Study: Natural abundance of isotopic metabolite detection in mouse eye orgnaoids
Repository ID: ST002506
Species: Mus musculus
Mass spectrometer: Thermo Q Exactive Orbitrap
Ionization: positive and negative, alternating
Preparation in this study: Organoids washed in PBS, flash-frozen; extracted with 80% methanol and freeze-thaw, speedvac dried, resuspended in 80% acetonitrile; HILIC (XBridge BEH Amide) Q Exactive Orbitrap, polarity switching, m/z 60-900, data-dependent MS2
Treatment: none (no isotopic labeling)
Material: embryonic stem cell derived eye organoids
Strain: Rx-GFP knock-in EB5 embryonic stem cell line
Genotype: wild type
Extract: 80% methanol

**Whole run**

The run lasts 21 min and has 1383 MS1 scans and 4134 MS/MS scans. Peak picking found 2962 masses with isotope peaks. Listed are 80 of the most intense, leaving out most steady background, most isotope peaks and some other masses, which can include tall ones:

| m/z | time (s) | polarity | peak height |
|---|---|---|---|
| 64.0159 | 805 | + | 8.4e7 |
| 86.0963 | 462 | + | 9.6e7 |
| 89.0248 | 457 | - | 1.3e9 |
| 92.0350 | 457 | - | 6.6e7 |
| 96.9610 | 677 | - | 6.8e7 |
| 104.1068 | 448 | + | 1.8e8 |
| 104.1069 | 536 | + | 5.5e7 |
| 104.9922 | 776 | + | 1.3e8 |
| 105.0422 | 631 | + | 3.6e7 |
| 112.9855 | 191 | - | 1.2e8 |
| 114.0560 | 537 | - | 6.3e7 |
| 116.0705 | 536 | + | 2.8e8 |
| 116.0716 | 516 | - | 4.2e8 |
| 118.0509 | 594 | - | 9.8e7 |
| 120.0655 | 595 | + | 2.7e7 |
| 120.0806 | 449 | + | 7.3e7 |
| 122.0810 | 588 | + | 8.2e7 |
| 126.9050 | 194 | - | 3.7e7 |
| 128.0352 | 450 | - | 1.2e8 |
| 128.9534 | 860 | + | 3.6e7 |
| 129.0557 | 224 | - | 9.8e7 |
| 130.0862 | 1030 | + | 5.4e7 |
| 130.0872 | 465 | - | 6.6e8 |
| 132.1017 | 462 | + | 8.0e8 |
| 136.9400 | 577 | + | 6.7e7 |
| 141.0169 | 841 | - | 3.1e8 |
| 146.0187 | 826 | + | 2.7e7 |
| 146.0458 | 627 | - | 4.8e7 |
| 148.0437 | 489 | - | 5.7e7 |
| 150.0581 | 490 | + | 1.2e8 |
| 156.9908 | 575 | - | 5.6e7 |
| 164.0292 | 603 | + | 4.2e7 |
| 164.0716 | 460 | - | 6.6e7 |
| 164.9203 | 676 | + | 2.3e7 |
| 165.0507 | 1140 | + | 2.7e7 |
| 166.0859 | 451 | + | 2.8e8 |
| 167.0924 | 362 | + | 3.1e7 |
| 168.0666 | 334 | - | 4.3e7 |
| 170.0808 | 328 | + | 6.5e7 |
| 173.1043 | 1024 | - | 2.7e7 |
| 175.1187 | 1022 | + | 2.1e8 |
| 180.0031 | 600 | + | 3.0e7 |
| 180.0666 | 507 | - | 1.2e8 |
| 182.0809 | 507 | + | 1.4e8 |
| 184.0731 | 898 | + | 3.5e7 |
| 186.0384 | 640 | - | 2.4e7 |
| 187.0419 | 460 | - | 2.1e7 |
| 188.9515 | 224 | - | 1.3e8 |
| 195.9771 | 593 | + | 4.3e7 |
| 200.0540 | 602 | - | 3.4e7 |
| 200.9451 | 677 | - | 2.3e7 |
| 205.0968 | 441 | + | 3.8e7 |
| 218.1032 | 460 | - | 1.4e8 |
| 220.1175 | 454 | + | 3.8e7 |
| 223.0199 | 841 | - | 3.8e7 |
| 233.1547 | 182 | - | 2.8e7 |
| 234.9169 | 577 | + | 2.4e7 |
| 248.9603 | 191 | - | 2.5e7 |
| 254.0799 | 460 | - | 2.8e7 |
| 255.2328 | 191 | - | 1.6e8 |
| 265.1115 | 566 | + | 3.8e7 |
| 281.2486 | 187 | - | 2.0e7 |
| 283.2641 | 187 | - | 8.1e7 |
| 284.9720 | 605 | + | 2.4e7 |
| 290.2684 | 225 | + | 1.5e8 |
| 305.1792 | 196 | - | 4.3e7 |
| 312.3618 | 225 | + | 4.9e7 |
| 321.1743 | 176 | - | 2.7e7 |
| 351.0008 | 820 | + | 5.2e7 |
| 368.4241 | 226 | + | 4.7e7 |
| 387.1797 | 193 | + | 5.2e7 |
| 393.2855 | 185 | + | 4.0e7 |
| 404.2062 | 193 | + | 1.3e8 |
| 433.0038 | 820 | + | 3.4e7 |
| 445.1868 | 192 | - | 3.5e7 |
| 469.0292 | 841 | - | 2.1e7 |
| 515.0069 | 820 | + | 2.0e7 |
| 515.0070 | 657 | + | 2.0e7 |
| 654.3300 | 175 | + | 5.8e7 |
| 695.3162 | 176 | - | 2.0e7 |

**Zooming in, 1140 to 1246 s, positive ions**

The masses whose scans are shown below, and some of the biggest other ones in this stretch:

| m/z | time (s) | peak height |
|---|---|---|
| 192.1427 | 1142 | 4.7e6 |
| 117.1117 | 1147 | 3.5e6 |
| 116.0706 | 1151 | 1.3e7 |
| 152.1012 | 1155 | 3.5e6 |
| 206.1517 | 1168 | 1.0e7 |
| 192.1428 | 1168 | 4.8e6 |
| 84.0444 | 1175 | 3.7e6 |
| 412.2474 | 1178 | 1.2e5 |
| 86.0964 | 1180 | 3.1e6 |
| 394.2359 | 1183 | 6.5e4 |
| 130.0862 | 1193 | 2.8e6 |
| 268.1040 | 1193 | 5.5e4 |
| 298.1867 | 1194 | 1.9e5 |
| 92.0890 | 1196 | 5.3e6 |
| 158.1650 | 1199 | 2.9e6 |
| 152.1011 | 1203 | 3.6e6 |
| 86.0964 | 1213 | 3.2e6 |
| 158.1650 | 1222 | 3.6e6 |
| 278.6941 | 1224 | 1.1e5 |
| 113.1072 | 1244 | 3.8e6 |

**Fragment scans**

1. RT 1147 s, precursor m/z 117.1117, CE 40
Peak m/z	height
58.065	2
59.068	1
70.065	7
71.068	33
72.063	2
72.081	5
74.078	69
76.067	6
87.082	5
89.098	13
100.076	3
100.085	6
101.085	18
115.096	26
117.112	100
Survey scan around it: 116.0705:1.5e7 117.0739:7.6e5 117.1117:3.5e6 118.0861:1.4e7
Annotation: By mass alone: 72.081 C4H10N+, 70.065 C4H8N+. No formula scored well. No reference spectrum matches.

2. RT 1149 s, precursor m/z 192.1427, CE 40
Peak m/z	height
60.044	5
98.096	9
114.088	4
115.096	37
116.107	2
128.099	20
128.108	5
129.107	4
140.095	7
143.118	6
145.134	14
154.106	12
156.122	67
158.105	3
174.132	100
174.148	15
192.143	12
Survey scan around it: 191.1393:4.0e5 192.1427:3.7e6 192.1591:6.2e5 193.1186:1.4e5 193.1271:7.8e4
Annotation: Mass differences fit H2O to 174.132, 2 H2O to 156.122. No formula scored well. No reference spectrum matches.

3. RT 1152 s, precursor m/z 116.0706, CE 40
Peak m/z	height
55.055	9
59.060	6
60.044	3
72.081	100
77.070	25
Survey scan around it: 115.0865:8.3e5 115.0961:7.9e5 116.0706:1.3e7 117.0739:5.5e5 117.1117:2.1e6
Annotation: Likely formula C5H9NO2 ([M+H]+, ion C5H10NO2+). Estimated probability 0.90.
Peak assignments: 55.055 = C4H7+ loss of CH3NO2; 72.081 = C4H10N+ loss of CO2

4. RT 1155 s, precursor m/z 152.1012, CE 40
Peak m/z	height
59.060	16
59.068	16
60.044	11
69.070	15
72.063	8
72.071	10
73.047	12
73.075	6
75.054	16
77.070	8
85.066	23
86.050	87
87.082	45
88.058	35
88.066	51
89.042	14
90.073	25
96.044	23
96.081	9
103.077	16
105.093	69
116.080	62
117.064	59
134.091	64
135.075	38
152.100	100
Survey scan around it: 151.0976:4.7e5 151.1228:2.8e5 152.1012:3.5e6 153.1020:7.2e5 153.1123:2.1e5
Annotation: Mass differences fit NH3 to 135.075, H2O to 134.091, H2O + NH3 to 117.064, 2 H2O to 116.080. By mass alone: 59.060 C2H7N2+. No formula scored well. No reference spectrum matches.

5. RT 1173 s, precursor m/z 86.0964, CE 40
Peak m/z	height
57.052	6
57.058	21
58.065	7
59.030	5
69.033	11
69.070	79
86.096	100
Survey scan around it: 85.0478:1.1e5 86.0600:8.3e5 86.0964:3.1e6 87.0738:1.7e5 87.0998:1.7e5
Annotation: Likely formula C5H11N ([M+H]+, ion C5H12N+). Estimated probability 0.78.
Peak assignments: 58.065 = C3H8N+ loss of C2H4; 69.070 = C5H9+ loss of NH3; 86.096 = precursor

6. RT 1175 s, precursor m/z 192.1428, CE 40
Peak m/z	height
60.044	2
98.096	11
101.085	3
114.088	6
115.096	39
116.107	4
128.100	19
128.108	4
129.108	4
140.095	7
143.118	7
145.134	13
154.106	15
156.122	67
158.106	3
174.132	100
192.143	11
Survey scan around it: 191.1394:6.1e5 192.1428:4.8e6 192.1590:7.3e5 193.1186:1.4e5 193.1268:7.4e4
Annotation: Mass differences fit H2O to 174.132, 2 H2O to 156.122. No formula scored well. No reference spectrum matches.

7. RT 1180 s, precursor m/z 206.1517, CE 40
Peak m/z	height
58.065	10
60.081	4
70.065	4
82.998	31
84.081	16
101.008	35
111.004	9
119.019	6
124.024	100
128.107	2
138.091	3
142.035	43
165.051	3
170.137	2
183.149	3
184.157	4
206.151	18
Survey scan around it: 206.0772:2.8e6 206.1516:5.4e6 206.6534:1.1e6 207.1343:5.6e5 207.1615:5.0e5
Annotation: Likely multiply charged ion. This ion alone may not settle the call. Estimated probability 0.90.

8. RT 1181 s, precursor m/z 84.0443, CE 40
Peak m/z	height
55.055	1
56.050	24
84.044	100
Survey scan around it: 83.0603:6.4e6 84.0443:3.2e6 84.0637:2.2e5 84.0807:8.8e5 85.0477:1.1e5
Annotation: Likely formula C4H5NO ([M+H]+, ion C4H6NO+). Estimated probability 0.80.
Peak assignments: 56.050 = C3H6N+ loss of CO; 84.044 = precursor

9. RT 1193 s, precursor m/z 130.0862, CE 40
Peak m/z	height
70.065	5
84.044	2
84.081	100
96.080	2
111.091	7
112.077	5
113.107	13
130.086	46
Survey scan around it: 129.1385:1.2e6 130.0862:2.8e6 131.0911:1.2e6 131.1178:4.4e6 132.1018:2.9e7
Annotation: Mass differences fit CH2O2 to 84.081. By mass alone: 84.081 C5H10N+. Often a marker: 84.081 (lysine or pipecolate immonium); isomers are possible. No formula scored well. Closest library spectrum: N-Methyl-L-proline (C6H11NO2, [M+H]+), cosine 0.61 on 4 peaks; too weak to name it.

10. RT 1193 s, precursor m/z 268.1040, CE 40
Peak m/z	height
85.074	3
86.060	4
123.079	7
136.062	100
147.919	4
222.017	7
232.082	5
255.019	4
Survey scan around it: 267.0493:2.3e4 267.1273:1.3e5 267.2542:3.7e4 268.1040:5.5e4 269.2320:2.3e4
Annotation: Likely formula C10H13N5O4 ([M+H]+, ion C10H14N5O4+). Estimated probability 0.70.
Ranked candidates for C10H13N5O4 [M+H]+: Adenosine, Nc1ncnc2c1ncn2C1OC(CO)C(O)C1O 0.30; 2-(hydroxymethyl)-5-(2-imino-1H-purin-9-yl)oxolane-3,4-diol, N=c1nc2c(c[nH]1)ncn2C1OC(CO)C(O)C1O 0.09; 2-(6-aminopurin-9-yl)oxane-3,4,5-triol, Nc1ncnc2c1ncn2C1OCC(O)C(O)C1O 0.04; something else 0.57
Peak assignments: 86.060 = C4H8NO+; 136.062 = C5H6N5+; 232.082 = C10H10N5O2+ loss of 2 H2O

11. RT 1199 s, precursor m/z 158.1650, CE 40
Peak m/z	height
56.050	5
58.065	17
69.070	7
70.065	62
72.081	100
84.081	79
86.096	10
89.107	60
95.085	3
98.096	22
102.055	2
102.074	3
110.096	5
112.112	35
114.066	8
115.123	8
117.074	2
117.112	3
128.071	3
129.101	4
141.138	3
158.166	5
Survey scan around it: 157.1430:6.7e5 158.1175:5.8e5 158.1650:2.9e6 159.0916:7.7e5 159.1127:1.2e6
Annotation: Likely formula C8H19N3 ([M+H]+, ion C8H20N3+). Estimated probability 0.94. Class: Organonitrogen compounds.
Ranked candidates for C8H19N3 [M+H]+: NCC=CCNCCCCN (in silico) 0.15; CNCCCNCC=CCN (in silico) 0.03; something else 0.82
Peak assignments: 56.050 = C3H6N+; 58.065 = C3H8N+; 69.070 = C5H9+ loss of C3H11N3; 70.065 = C4H8N+ loss of C4H12N2; 72.081 = C4H10N+ loss of C4H10N2; 84.081 = C5H10N+ loss of C3H10N2; 86.096 = C5H12N+ loss of C3H8N2; 89.107 = C4H13N2+ loss of C4H7N; 98.096 = C6H12N+ loss of C2H8N2; 112.112 = C7H14N+ loss of CH6N2; 115.123 = C6H15N2+ loss of C2H5N; 158.166 = precursor

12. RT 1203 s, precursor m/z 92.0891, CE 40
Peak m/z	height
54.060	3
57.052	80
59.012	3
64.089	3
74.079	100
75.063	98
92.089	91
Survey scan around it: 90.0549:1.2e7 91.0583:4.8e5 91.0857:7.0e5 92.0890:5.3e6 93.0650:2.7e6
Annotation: Mass differences fit NH3 to 75.063, H2O to 74.079, H2O + NH3 to 57.052. No formula scored well. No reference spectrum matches.

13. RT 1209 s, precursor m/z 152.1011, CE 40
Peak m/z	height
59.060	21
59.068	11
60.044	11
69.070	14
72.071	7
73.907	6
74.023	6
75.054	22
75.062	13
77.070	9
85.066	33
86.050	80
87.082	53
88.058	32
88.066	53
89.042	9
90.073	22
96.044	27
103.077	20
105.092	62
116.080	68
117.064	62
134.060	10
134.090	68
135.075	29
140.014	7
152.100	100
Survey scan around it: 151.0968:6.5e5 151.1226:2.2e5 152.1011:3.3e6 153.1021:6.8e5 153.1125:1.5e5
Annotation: Mass differences fit NH3 to 135.075, H2O to 134.090, H2O + NH3 to 117.064, 2 H2O to 116.080. By mass alone: 59.060 C2H7N2+. No formula scored well. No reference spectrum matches.

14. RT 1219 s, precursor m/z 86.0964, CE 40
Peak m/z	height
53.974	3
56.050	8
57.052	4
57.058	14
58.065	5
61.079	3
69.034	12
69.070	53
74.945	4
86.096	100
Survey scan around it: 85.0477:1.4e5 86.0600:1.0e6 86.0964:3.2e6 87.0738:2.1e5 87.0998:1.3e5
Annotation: Likely formula C5H11N ([M+H]+, ion C5H12N+). Estimated probability 0.78.
Peak assignments: 56.050 = C3H6N+ loss of C2H6; 58.065 = C3H8N+ loss of C2H4; 69.070 = C5H9+ loss of NH3; 86.096 = precursor

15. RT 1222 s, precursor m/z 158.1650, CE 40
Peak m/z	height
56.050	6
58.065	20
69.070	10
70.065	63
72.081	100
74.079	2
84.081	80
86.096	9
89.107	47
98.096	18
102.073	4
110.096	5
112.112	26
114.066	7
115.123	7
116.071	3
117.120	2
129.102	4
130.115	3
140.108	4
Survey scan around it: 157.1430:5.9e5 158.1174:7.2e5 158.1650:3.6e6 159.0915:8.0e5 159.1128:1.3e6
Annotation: Likely formula C8H19N3 ([M+H]+, ion C8H20N3+). Estimated probability 0.94. Class: Organonitrogen compounds.
Ranked candidates for C8H19N3 [M+H]+: NCC=CCNCCCCN (in silico) 0.15; CNCCCNCC=CCN (in silico) 0.03; something else 0.82
Peak assignments: 56.050 = C3H6N+; 58.065 = C3H8N+; 69.070 = C5H9+ loss of C3H11N3; 70.065 = C4H8N+ loss of C4H12N2; 72.081 = C4H10N+ loss of C4H10N2; 84.081 = C5H10N+ loss of C3H10N2; 86.096 = C5H12N+ loss of C3H8N2; 89.107 = C4H13N2+ loss of C4H7N; 98.096 = C6H12N+ loss of C2H8N2; 112.112 = C7H14N+ loss of CH6N2; 115.123 = C6H15N2+ loss of C2H5N

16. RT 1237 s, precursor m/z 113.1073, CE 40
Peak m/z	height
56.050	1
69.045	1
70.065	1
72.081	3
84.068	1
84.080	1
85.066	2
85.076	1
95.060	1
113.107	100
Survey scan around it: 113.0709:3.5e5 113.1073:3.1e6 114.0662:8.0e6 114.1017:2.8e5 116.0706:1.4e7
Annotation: Composition C6H13N2+; not identified further. Estimated probability 1.00.
Peak assignments: 56.050 = C3H6N+ loss of C3H7N; 69.045 = C3H5N2+ loss of C3H8; 70.065 = C4H8N+ loss of C2H5N; 72.081 = C4H10N+ loss of C2H3N; 84.080 = C5H10N+ loss of CH3N; 85.076 = C4H9N2+ loss of C2H4; 113.107 = precursor

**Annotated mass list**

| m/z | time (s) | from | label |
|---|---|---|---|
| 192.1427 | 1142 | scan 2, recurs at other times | unassigned (perhaps background, or a peak's tail) |
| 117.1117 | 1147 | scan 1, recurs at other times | unassigned (perhaps background, or a peak's tail) |
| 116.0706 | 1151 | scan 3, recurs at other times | probably C5H9NO2 [M+H]+ (perhaps background, or a peak's tail) |
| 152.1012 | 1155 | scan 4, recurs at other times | unassigned (perhaps background, or a peak's tail) |
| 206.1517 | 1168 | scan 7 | probably a multiply charged ion |
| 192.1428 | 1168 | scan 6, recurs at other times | unassigned (perhaps background, or a peak's tail) |
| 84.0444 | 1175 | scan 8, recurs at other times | probably C4H5NO [M+H]+ (perhaps background, or a peak's tail) |
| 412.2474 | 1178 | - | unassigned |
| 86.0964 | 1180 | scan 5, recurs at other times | probably C5H11N [M+H]+ (perhaps background, or a peak's tail) |
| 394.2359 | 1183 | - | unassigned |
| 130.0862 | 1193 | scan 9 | unassigned |
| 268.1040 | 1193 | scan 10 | probably C10H13N5O4 [M+H]+ |
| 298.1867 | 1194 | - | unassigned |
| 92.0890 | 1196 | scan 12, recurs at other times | unassigned (perhaps background, or a peak's tail) |
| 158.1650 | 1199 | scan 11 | probably C8H19N3 [M+H]+ |
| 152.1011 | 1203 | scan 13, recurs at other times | unassigned (perhaps background, or a peak's tail) |
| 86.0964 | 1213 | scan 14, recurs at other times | probably C5H11N [M+H]+ (perhaps background, or a peak's tail) |
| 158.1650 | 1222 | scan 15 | probably C8H19N3 [M+H]+ |
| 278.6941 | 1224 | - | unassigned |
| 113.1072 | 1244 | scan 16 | C6H13N2+ |